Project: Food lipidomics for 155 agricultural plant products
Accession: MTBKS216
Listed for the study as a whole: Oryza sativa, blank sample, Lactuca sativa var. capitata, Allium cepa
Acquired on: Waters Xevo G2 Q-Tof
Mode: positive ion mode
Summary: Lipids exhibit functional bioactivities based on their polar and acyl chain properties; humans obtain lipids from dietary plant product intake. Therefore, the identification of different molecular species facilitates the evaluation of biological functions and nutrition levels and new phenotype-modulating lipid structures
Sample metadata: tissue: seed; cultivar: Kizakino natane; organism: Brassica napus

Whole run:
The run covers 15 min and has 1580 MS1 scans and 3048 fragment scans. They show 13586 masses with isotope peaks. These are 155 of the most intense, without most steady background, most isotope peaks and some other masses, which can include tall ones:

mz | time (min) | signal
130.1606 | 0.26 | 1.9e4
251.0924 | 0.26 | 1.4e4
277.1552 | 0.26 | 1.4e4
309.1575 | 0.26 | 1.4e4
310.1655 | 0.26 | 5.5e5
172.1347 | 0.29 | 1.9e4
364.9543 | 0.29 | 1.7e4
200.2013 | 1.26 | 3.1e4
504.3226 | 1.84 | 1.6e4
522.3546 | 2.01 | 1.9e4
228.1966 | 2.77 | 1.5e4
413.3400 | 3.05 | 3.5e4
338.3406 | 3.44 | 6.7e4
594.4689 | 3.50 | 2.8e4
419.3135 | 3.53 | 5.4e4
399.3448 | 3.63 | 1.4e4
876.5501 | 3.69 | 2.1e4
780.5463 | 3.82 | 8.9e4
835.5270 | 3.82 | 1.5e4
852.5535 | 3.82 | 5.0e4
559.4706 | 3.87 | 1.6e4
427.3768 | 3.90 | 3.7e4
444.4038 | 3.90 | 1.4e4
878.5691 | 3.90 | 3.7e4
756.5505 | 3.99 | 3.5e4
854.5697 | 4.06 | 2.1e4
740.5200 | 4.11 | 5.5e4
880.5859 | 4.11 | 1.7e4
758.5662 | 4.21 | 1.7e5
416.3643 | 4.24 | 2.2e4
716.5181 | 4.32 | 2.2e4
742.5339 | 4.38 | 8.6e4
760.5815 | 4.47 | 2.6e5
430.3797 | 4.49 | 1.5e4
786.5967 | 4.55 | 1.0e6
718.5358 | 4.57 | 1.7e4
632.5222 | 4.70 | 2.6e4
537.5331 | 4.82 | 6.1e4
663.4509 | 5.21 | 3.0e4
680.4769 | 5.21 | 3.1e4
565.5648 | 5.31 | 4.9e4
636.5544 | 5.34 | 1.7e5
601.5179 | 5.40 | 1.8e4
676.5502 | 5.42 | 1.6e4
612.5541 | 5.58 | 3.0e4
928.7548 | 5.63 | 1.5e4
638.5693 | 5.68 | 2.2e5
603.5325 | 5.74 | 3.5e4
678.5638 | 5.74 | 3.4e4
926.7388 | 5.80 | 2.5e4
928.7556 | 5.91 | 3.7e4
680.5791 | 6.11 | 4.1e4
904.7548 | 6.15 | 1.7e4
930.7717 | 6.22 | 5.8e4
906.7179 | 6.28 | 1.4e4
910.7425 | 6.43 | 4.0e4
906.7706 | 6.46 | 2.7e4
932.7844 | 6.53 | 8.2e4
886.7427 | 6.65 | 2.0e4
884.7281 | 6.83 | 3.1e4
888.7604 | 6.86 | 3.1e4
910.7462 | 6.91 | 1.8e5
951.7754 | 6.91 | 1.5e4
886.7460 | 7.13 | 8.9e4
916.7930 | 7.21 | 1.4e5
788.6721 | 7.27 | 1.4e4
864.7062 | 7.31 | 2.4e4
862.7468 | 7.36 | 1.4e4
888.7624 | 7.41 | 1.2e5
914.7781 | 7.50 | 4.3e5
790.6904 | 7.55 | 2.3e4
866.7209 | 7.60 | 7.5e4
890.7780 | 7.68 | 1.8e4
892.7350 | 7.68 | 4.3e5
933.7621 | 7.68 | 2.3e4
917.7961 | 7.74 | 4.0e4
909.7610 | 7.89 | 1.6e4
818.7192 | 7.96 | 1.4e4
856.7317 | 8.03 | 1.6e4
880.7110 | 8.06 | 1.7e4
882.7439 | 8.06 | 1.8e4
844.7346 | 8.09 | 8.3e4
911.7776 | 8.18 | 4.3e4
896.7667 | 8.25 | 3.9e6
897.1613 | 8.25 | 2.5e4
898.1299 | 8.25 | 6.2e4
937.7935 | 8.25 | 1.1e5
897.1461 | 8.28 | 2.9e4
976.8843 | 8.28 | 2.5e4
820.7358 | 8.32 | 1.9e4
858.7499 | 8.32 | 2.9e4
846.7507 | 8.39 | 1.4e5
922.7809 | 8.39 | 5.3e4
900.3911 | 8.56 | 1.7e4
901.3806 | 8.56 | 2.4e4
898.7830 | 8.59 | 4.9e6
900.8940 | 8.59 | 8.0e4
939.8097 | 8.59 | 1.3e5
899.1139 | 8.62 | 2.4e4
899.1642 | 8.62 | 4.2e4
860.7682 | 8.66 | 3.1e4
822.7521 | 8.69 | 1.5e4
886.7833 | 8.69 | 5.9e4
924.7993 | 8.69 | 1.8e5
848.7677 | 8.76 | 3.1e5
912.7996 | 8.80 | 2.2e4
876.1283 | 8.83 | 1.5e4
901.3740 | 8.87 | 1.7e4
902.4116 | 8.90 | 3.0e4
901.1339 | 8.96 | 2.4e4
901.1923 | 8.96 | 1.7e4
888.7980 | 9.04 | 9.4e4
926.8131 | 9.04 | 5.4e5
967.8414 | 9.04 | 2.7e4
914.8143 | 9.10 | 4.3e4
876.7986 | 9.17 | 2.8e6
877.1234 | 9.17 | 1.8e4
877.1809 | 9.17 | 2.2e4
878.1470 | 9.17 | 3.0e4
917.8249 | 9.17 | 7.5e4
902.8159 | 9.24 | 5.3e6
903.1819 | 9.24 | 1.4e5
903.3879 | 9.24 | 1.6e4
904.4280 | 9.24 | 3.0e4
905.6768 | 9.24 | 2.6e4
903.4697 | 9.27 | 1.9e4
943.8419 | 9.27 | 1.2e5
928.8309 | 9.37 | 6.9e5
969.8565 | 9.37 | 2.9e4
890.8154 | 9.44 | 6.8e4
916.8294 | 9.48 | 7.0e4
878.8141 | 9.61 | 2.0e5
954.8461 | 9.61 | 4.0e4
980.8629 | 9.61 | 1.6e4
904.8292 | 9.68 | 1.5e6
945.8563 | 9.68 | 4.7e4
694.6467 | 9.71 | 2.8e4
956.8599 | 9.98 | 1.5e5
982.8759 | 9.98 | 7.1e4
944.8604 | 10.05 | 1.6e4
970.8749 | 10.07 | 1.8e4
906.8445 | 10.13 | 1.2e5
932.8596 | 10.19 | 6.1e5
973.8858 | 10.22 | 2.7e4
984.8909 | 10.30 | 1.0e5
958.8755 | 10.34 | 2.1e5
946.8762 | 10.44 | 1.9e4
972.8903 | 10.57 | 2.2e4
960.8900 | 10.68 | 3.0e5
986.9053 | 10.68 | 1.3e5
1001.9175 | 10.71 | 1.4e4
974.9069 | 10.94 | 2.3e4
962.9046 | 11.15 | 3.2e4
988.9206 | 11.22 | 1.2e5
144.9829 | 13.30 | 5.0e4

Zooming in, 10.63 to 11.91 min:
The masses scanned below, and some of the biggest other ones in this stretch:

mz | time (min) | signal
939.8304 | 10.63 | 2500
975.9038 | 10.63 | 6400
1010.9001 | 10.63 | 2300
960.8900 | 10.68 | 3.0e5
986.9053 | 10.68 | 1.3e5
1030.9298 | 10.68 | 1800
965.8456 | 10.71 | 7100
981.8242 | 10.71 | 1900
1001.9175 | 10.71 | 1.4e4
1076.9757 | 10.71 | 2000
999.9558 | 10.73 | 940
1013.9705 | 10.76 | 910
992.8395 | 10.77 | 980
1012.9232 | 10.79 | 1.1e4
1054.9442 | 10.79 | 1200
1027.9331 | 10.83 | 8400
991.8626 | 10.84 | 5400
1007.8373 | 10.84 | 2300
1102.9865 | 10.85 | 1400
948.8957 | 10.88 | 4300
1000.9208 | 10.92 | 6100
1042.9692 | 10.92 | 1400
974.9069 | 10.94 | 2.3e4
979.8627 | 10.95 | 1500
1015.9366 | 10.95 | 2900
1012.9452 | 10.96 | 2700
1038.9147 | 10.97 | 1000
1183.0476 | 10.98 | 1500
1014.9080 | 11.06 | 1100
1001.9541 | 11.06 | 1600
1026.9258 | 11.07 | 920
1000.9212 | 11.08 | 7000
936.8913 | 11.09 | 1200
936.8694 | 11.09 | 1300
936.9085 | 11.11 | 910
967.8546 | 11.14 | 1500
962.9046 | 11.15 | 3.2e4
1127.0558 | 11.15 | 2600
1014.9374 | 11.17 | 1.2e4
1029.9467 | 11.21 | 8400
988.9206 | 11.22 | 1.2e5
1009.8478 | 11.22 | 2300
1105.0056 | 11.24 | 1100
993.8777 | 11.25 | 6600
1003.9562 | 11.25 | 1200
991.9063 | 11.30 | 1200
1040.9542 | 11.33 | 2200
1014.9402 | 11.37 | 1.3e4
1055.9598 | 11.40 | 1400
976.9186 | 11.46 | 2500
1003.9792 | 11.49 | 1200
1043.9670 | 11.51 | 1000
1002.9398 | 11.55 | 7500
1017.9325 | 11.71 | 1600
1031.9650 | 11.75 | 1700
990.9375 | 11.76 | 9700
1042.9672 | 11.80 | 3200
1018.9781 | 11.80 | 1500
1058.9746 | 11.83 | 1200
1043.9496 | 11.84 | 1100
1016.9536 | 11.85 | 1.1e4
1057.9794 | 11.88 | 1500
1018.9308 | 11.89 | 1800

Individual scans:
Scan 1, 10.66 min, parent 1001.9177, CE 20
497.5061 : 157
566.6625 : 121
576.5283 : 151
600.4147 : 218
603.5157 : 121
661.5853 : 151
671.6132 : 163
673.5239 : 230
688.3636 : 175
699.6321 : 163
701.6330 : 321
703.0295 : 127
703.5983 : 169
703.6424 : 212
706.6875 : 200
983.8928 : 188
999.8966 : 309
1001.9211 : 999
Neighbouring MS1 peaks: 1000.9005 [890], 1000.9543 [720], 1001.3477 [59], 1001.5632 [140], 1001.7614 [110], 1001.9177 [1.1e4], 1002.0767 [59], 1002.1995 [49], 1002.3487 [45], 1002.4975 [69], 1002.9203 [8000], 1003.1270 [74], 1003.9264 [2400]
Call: Composition C63H121N2O6+; not identified further. Another ion of the same compound would help confirm this.

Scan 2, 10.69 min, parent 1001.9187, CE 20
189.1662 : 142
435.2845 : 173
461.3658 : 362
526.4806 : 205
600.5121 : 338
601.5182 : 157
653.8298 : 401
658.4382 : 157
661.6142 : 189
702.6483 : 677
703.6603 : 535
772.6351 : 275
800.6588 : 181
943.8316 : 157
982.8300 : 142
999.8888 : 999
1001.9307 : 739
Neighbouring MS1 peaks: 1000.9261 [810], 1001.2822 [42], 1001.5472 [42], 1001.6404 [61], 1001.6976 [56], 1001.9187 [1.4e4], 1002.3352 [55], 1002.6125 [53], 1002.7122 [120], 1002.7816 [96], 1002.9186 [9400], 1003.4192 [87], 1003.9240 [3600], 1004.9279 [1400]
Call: Composition C63H121N2O6+; not identified further. Another ion of the same compound would help confirm this.

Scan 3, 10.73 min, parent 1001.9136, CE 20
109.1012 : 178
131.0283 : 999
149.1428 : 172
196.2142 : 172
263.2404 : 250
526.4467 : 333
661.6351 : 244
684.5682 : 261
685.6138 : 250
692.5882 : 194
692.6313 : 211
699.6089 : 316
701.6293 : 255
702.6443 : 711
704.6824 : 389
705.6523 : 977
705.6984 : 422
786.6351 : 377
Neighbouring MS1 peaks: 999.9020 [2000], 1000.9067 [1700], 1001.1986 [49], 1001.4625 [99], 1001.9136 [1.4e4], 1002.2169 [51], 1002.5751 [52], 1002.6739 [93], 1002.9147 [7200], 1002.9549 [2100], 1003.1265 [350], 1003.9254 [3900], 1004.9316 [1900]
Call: Composition C63H121N2O6+; not identified further. Another ion of the same compound would help confirm this. (p = 0.90).
Peak formulas, by exact mass:
- 109.1012 = C8H13+
- 685.6138 = C45H81O4+
- 701.6293 = C45H83NO4+•
- 705.6523 = C44H85N2O4+

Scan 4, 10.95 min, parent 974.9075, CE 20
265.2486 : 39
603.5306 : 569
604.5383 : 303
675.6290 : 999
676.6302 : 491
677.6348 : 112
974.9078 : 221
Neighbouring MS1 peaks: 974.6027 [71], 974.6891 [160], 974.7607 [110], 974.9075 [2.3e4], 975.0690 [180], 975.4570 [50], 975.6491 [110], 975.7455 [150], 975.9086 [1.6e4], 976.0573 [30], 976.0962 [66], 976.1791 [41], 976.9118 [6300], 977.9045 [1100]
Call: triacylglycerol; TG 59:2; C62H116O6; [M+NH4]+.
Peak formulas, by exact mass:
- 675.6290 = C44H83O4+
- 974.9078 = C62H120NO6+ (precursor)

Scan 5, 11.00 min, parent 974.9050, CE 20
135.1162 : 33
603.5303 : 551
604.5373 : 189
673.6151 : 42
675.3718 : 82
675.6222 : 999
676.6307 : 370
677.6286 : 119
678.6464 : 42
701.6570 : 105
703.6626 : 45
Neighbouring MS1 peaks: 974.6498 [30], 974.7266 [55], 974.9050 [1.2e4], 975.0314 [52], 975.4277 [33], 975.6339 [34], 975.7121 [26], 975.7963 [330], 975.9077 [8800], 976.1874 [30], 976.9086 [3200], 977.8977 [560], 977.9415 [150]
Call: Composition C62H120NO6+; not identified further. This scan alone may not settle the call.

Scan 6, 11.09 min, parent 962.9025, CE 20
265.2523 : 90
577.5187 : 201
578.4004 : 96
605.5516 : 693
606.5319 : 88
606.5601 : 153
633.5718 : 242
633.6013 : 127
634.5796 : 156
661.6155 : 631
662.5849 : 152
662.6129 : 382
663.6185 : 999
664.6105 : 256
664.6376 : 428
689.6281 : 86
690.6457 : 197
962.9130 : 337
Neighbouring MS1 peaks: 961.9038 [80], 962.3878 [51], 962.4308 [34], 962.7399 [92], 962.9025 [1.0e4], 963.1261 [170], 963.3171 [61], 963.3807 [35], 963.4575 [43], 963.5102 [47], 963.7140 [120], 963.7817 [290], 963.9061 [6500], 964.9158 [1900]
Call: Best ion formula, uncertain: C61H120NO6+. (p = 0.83).
Peak formulas, by exact mass:
- 265.2523 = C18H33O+
- 577.5187 = C37H69O4+
- 605.5516 = C39H73O4+
- 633.5718 = C40H75NO4+•
- 634.5796 = C40H76NO4+
- 661.6155 = C43H81O4+
- 662.5849 = C42H78O5+•
- 962.9130 = C61H120NO6+ (precursor)

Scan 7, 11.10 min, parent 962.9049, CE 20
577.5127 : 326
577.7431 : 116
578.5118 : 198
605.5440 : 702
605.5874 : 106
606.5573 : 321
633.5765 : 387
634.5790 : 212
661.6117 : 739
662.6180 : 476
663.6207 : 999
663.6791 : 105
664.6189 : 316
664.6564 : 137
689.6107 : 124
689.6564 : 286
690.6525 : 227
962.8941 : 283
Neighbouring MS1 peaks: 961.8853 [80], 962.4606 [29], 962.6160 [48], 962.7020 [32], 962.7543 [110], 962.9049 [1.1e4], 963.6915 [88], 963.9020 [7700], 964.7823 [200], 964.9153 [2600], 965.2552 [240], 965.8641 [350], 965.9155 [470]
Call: Composition C61H120NO6+; not identified further. This scan alone may not settle the call.

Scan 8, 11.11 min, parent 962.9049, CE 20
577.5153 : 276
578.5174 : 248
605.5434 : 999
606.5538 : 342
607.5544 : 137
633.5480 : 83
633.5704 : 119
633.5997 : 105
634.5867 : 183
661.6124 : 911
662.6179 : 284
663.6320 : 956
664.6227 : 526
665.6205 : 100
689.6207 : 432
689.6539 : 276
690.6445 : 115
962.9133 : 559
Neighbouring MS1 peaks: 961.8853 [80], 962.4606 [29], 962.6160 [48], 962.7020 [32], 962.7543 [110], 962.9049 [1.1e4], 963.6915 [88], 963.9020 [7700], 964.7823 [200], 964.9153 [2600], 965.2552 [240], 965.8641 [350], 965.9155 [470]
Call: Composition C61H120NO6+; not identified further. (p = 1.00).
Peak formulas, by exact mass:
- 578.5174 = C36H68NO4+
- 633.5704 = C40H75NO4+•
- 661.6124 = C43H81O4+
- 663.6320 = C43H83O4+
- 664.6227 = C42H82NO4+
- 962.9133 = C61H120NO6+ (precursor)

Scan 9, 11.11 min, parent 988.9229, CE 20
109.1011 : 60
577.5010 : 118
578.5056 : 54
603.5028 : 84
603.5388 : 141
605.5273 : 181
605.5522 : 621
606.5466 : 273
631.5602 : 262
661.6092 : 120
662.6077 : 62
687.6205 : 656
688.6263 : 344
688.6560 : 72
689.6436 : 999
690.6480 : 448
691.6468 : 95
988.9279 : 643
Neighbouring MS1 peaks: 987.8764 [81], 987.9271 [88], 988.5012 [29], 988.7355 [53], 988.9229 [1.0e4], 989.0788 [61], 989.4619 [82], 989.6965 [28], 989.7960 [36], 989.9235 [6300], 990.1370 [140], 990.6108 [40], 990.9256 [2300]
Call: Best ion formula, uncertain: C63H122NO6+. This scan alone may not settle the call. (p = 0.82).
Peak formulas, by exact mass:
- 109.1011 = C8H13+
- 605.5522 = C39H73O4+
- 606.5466 = C38H72NO4+
- 661.6092 = C43H81O4+
- 662.6077 = C42H80NO4+
- 688.6263 = C44H82NO4+
- 688.6560 = C45H86NO3+
- 689.6436 = C45H85O4+
- 988.9279 = C63H122NO6+ (precursor)

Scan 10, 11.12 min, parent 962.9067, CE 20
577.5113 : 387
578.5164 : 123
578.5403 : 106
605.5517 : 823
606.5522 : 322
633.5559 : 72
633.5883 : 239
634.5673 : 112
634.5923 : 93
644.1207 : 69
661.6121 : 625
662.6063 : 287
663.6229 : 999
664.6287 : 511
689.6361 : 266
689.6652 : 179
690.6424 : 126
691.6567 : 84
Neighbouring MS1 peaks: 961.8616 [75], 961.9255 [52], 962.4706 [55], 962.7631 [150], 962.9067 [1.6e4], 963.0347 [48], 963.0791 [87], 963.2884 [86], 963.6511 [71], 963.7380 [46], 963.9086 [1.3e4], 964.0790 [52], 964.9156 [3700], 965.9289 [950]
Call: Composition C61H120NO6+; not identified further. This scan alone may not settle the call.

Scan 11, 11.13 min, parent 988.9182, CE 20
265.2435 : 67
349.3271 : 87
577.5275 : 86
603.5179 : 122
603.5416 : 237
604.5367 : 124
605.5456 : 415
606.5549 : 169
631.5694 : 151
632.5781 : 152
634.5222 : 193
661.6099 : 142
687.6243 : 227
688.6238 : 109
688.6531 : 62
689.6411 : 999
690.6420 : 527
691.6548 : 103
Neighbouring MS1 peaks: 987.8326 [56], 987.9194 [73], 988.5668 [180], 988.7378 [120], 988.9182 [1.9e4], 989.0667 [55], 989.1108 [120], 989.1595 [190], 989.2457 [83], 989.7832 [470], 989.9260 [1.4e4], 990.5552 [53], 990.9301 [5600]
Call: Composition C63H122NO6+; not identified further. (p = 0.95). Likely class: Glycerolipids. This scan alone may not settle the call.
Peak formulas, by exact mass:
- 631.5694 = C41H75O4+
- 661.6099 = C43H81O4+
- 688.6238 = C44H82NO4+
- 689.6411 = C45H85O4+
- 690.6420 = C44H84NO4+

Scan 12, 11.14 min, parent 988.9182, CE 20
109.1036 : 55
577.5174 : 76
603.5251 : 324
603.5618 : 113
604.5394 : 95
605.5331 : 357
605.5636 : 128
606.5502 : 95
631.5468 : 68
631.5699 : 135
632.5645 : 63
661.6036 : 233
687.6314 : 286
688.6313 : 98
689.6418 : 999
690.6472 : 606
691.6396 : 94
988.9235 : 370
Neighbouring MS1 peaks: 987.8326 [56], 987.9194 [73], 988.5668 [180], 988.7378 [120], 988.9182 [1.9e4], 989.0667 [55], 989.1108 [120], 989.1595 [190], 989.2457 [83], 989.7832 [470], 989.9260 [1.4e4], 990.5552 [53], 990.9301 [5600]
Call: Best ion formula, uncertain: C63H122NO6+. (p = 0.84).
Peak formulas, by exact mass:
- 577.5174 = C37H69O4+
- 603.5251 = C38H69NO4+•
- 603.5618 = C39H73NO3+•
- 631.5699 = C41H75O4+
- 632.5645 = C40H74NO4+
- 661.6036 = C42H79NO4+•
- 687.6314 = C45H83O4+
- 689.6418 = C45H85O4+
- 988.9235 = C63H122NO6+ (precursor)

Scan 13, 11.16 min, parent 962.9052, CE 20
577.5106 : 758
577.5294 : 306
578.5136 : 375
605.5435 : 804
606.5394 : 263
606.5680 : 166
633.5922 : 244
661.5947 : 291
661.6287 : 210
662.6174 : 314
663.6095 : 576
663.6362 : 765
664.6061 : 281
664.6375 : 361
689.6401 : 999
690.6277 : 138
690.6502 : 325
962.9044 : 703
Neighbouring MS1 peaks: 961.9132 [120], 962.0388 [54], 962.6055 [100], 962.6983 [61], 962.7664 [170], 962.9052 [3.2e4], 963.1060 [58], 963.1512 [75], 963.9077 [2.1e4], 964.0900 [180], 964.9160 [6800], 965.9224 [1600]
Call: Composition C61H120NO6+; not identified further. This scan alone may not settle the call.

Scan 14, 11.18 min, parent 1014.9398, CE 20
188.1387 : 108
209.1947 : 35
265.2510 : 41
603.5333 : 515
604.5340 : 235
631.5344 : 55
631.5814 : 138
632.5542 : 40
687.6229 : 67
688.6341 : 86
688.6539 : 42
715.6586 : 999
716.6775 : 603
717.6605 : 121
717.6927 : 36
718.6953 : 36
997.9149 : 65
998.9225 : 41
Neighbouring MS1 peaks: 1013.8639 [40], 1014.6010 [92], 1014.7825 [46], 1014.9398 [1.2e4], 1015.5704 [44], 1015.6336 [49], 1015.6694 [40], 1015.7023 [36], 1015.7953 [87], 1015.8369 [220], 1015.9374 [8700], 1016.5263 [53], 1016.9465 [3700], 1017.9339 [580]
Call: Composition C65H124NO6+; not identified further. (p = 0.97).
Peak formulas, by exact mass:
- 265.2510 = C18H33O+
- 603.5333 = C39H71O4+
- 715.6586 = C47H87O4+
- 716.6775 = C43H90NO6+
- 997.9149 = C65H121O6+ (loss of NH3)

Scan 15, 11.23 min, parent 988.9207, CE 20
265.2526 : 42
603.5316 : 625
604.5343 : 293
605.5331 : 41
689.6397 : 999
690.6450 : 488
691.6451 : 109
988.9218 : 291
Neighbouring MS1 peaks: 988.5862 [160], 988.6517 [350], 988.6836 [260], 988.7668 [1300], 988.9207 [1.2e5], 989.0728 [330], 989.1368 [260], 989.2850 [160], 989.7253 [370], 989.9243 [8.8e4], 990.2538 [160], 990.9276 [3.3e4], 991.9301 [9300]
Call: triacylglycerol; TG 60:2; C63H118O6; [M+NH4]+. Only the total of carbons and double bonds is known.
Peak formulas, by exact mass:
- 265.2526 = C18H33O+
- 603.5316 = C39H71O4+
- 988.9218 = C63H122NO6+ (precursor)

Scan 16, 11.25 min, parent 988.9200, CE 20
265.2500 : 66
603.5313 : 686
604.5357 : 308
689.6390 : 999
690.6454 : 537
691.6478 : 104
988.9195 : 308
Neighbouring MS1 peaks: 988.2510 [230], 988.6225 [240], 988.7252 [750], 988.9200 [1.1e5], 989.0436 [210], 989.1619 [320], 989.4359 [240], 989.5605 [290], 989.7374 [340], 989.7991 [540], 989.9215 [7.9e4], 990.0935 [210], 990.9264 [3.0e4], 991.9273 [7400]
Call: [M+NH4]+ of TG 60:2, C63H118O6 (rule-based lipid annotation).
Peak formulas, by exact mass:
- 603.5313 = C39H71O4+
- 988.9195 = C63H122NO6+ (precursor)

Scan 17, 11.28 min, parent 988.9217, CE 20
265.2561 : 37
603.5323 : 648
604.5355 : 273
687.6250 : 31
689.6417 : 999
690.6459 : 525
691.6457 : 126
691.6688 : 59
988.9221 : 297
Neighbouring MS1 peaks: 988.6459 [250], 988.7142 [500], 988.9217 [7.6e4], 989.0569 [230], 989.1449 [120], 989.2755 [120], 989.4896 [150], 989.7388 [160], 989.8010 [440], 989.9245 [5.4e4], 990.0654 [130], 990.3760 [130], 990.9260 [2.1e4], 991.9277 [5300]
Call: Level 3: TG 60:2 | C63H118O6 | [M+NH4]+.
Peak formulas, by exact mass:
- 603.5323 = C39H71O4+
- 689.6417 = C45H85O4+
- 988.9221 = C63H122NO6+ (precursor)

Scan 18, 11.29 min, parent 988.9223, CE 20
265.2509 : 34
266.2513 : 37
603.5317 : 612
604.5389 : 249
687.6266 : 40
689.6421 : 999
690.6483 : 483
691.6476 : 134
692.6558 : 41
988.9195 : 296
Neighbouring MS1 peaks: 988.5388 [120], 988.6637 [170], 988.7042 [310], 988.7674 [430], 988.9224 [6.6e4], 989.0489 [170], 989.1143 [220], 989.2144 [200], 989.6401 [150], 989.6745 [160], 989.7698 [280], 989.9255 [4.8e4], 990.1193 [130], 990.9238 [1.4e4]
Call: Level 3: TG 60:2 | C63H118O6 | [M+NH4]+. Sum composition; the individual chains are not resolved.
Peak formulas, by exact mass:
- 603.5317 = C39H71O4+
- 604.5389 = C39H72O4+•
- 689.6421 = C45H85O4+
- 692.6558 = C44H86NO4+
- 988.9195 = C63H122NO6+ (precursor)

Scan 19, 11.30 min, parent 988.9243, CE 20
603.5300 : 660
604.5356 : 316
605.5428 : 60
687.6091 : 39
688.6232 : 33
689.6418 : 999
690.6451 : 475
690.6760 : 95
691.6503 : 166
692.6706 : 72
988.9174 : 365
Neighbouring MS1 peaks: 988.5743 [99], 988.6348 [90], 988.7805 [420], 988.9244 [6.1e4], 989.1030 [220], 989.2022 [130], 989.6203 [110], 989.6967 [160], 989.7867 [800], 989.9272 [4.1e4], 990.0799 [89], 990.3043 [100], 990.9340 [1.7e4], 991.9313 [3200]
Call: triacylglycerol; TG 60:2; C63H118O6; [M+NH4]+. Only the total of carbons and double bonds is known.
Peak formulas, by exact mass:
- 689.6418 = C45H85O4+
- 690.6760 = C45H88NO3+
- 988.9174 = C63H122NO6+ (precursor)

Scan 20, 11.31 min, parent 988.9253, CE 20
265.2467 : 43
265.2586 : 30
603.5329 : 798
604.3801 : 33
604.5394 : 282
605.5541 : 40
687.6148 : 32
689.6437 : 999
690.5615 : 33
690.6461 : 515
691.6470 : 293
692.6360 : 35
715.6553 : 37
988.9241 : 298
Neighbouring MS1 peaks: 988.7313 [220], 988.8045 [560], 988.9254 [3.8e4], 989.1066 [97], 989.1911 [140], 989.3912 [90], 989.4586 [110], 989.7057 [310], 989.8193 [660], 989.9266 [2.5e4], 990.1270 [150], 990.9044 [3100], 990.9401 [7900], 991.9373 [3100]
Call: Composition C63H122NO6+; not identified further. (p = 1.00). Likely class: Glycerolipids.
Peak formulas, by exact mass:
- 603.5329 = C39H71O4+
- 604.5394 = C39H72O4+•
- 605.5541 = C39H73O4+
- 689.6437 = C45H85O4+
- 988.9241 = C63H122NO6+ (precursor)

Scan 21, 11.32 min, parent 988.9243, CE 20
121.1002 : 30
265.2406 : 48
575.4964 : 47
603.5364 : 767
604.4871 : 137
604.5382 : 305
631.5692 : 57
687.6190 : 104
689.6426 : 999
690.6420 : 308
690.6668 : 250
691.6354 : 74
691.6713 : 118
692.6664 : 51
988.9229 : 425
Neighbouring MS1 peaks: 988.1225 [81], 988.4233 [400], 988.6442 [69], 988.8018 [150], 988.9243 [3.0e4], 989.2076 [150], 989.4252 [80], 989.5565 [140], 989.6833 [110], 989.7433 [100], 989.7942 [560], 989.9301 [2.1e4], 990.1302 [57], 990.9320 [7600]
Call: Composition C63H122NO6+; not identified further. (p = 1.00).
Peak formulas, by exact mass:
- 603.5364 = C39H71O4+
- 631.5692 = C41H75O4+
- 687.6190 = C44H81NO4+•
- 689.6426 = C45H85O4+
- 690.6420 = C44H84NO4+
- 988.9229 = C63H122NO6+ (precursor)

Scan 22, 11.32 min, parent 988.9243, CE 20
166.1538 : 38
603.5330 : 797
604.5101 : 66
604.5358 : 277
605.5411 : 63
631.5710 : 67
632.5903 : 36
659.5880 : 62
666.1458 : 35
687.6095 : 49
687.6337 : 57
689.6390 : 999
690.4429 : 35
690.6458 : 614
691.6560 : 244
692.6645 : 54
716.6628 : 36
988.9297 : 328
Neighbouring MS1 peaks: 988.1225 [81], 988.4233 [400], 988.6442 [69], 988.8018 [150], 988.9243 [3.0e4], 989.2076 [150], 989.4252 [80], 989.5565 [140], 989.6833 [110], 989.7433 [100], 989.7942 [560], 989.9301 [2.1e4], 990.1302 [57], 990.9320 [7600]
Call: [M+NH4]+ of TG 60:2, C63H118O6 (rule-based lipid annotation). Sum composition; the individual chains are not resolved.
Peak formulas, by exact mass:
- 603.5330 = C39H71O4+
- 691.6560 = C45H87O4+
- 988.9297 = C63H122NO6+ (precursor)

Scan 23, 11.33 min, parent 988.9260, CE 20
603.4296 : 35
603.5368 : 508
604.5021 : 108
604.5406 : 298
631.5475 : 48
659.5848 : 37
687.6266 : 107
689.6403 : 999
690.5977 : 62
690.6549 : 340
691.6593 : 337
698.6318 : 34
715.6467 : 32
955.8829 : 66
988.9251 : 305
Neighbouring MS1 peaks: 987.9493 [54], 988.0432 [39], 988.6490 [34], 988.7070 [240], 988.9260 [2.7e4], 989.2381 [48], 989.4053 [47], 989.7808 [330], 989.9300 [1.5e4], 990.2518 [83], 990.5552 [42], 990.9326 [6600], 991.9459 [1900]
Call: [M+NH4]+ of TG 60:2, C63H118O6 (rule-based lipid annotation). Sum composition; the individual chains are not resolved.
Peak formulas, by exact mass:
- 603.5368 = C39H71O4+
- 604.5406 = C39H72O4+•
- 687.6266 = C45H83O4+
- 689.6403 = C45H85O4+
- 691.6593 = C45H87O4+
- 988.9251 = C63H122NO6+ (precursor)

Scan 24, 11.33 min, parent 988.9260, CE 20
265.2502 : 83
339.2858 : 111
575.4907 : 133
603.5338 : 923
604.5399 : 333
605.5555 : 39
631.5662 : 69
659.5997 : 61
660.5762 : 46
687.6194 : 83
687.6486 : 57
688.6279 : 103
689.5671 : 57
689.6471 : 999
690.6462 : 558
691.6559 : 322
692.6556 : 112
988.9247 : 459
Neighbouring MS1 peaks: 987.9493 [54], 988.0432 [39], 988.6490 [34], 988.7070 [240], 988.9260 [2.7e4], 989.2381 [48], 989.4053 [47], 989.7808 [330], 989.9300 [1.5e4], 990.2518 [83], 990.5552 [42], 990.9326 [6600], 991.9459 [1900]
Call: Lipid: TG 60:2 (C63H118O6, [M+NH4]+).
Peak formulas, by exact mass:
- 575.4907 = C36H65NO4+•
- 603.5338 = C39H71O4+
- 631.5662 = C41H75O4+
- 659.5997 = C43H79O4+
- 687.6486 = C42H87O6+
- 688.6279 = C44H82NO4+
- 689.6471 = C45H85O4+
- 691.6559 = C45H87O4+
- 692.6556 = C44H86NO4+
- 988.9247 = C63H122NO6+ (precursor)

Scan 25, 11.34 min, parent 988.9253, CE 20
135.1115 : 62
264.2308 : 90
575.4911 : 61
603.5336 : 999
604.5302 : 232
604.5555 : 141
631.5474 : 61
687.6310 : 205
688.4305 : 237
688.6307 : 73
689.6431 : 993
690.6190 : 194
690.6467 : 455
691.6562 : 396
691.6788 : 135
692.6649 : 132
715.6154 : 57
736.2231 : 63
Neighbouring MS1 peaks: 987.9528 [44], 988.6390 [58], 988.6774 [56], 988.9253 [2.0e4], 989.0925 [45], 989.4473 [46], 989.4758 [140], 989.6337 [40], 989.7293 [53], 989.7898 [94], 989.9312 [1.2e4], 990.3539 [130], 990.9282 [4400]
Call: Composition C63H122NO6+; not identified further. (p = 1.00).
Peak formulas, by exact mass:
- 264.2308 = C17H30NO+
- 603.5336 = C39H71O4+
- 604.5302 = C38H70NO4+
- 687.6310 = C45H83O4+
- 689.6431 = C45H85O4+
- 690.6190 = C44H82O5+•
- 691.6562 = C45H87O4+

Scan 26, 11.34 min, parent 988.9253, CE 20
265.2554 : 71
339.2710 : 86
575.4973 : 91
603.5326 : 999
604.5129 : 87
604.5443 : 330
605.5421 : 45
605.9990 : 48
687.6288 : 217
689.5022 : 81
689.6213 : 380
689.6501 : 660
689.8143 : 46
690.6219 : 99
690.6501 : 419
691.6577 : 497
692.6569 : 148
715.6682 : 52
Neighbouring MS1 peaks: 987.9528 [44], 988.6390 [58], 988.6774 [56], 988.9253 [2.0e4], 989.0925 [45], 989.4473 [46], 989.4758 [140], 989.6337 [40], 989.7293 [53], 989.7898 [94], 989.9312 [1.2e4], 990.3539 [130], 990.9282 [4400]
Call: triacylglycerol; TG 60:2; C63H118O6; [M+NH4]+.
Peak formulas, by exact mass:
- 603.5326 = C39H71O4+
- 604.5443 = C39H72O4+•
- 687.6288 = C45H83O4+
- 691.6577 = C45H87O4+
- 692.6569 = C44H86NO4+

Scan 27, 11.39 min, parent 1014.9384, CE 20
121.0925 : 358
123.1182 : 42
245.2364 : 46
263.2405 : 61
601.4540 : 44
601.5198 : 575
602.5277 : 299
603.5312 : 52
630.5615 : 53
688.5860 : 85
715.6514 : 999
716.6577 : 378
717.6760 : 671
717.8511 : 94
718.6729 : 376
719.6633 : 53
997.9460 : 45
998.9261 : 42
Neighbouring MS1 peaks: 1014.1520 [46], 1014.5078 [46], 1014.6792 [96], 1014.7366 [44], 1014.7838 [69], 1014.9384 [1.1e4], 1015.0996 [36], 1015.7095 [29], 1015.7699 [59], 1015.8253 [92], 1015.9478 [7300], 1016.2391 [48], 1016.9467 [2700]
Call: Composition C65H124NO6+; not identified further. (p = 0.98).
Peak formulas, by exact mass:
- 601.5198 = C39H69O4+
- 602.5277 = C39H70O4+•
- 688.5860 = C43H78NO5+
- 715.6514 = C46H85NO4+•
- 717.6760 = C47H89O4+
- 718.6729 = C46H88NO4+

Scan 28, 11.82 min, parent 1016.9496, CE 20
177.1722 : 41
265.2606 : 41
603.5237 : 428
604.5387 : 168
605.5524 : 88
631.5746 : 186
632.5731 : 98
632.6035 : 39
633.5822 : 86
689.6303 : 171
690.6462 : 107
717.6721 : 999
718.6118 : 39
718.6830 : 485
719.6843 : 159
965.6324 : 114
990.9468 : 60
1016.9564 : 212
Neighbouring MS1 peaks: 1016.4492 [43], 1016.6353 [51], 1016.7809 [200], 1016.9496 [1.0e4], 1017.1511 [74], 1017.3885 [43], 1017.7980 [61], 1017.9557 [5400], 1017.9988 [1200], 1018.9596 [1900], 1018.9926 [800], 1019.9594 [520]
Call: Composition C65H126NO6+; not identified further. (p = 0.99).
Peak formulas, by exact mass:
- 603.5237 = C38H69NO4+•
- 605.5524 = C39H73O4+
- 633.5822 = C41H77O4+
- 689.6303 = C44H83NO4+•
- 717.6721 = C47H89O4+
- 990.9468 = C63H124NO6+ (loss of C2H2)
- 1016.9564 = C65H126NO6+ (precursor)

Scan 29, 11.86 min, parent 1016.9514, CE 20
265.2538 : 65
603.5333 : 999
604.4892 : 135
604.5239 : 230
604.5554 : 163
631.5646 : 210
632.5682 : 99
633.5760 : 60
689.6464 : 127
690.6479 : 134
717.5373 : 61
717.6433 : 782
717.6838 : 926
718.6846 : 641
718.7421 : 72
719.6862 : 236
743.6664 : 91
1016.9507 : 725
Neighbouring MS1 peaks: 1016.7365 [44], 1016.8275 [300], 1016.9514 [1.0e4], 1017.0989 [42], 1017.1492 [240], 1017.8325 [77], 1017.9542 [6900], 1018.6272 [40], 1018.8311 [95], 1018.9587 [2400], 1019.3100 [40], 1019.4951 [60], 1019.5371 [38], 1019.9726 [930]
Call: C65H126NO6+; most likely C65H122O6 as [M+NH4]+. No structure assigned. (p = 0.90).
Peak formulas, by exact mass:
- 265.2538 = C18H33O+
- 603.5333 = C39H71O4+
- 631.5646 = C41H75O4+
- 689.6464 = C45H85O4+
- 717.6433 = C46H85O5+
- 718.7421 = C48H96NO2+
- 1016.9507 = C65H126NO6+ (precursor)

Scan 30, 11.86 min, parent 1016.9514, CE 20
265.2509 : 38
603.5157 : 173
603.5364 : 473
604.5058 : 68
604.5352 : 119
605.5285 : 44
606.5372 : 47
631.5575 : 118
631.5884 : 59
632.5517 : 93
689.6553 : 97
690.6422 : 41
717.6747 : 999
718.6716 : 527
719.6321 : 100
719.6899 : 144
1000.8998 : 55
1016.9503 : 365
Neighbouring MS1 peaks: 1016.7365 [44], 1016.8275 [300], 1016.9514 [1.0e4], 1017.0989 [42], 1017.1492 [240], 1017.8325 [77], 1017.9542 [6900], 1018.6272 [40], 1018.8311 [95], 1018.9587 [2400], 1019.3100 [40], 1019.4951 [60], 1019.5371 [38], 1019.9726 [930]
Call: Composition C65H126NO6+; not identified further. (p = 0.99).
Peak formulas, by exact mass:
- 603.5364 = C39H71O4+
- 631.5884 = C38H79O6+
- 690.6422 = C44H84NO4+
- 717.6747 = C47H89O4+
- 718.6716 = C46H88NO4+
- 719.6899 = C47H91O4+
- 1016.9503 = C65H126NO6+ (precursor)

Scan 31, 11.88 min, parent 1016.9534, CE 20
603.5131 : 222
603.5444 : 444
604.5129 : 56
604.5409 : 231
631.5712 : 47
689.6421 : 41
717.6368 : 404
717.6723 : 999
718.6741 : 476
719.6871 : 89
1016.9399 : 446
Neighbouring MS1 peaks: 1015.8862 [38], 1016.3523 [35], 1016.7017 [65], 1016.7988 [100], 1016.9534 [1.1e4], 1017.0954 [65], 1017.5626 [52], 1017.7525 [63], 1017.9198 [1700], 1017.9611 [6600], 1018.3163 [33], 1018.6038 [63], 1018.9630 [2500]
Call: Composition C65H126NO6+; not identified further. This scan alone may not settle the call. (p = 0.97).
Peak formulas, by exact mass:
- 604.5409 = C39H72O4+•
- 689.6421 = C45H85O4+
- 717.6368 = C46H85O5+
- 717.6723 = C47H89O4+
- 719.6871 = C47H91O4+

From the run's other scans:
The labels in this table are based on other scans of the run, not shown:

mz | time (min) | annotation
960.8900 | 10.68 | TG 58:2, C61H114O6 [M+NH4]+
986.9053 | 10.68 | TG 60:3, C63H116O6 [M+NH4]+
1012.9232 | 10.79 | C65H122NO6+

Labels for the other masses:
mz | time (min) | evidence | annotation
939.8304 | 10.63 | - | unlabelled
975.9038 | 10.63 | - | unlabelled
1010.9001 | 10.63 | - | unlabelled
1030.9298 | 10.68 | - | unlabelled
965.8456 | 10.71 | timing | probably [M+Na]+ of the molecule that gives 960.8900 (TG 58:2)
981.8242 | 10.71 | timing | probably [M+K]+ of the molecule that gives 960.8900 (TG 58:2)
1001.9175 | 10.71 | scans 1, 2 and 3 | probably C63H121N2O6+
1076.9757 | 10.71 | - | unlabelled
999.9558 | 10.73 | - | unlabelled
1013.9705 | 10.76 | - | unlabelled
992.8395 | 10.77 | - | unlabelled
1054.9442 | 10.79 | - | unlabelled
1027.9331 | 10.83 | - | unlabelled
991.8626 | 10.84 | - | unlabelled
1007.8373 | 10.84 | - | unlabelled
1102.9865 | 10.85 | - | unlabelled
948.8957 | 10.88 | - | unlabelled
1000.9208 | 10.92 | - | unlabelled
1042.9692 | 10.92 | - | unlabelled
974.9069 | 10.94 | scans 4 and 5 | TG 59:2, C62H116O6 [M+NH4]+
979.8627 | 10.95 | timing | probably [M+Na]+ of the molecule that gives 974.9069 (TG 59:2)
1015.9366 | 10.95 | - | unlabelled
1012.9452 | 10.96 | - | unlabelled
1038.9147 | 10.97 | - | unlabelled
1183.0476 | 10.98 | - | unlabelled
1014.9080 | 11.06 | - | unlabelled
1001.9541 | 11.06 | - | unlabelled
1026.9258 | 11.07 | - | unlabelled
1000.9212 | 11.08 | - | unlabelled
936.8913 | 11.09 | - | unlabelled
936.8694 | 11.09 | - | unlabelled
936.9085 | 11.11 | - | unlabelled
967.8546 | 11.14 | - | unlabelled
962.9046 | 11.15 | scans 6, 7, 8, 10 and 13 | tentatively C61H120NO6+
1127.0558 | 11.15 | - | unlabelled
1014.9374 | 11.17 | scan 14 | C65H124NO6+
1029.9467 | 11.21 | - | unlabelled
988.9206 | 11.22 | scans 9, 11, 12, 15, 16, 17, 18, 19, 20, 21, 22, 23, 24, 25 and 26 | TG 60:2, C63H118O6 [M+NH4]+
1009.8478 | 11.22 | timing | probably [M+K]+ of the molecule that gives 988.9206 (TG 60:2)
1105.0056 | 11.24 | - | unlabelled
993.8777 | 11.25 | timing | probably [M+Na]+ of the molecule that gives 988.9206 (TG 60:2)
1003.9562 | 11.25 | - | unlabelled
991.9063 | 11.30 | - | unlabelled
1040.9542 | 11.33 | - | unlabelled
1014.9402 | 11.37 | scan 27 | C65H124NO6+
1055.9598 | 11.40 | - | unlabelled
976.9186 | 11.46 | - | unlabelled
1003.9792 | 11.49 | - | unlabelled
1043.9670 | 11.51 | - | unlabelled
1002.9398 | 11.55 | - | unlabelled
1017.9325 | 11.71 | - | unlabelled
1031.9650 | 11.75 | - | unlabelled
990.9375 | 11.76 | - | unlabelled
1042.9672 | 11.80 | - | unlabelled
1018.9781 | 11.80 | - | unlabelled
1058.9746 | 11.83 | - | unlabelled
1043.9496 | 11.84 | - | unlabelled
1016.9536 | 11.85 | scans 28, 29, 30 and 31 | probably C65H122O6 [M+NH4]+
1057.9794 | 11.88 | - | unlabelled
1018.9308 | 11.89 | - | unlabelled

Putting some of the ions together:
- At 10.68 min, 3 masses probably come from one molecule, TG 58:2 (C61H114O6): 960.8900 [M+NH4]+, 965.8456 [M+Na]+ and 981.8242 [M+K]+.
- At 10.94 min, 2 masses probably come from one molecule, TG 59:2 (C62H116O6): 974.9069 [M+NH4]+ and 979.8627 [M+Na]+.
- At 11.22 min, 3 masses probably come from one molecule, TG 60:2 (C63H118O6): 988.9206 [M+NH4]+, 993.8777 [M+Na]+ and 1009.8478 [M+K]+.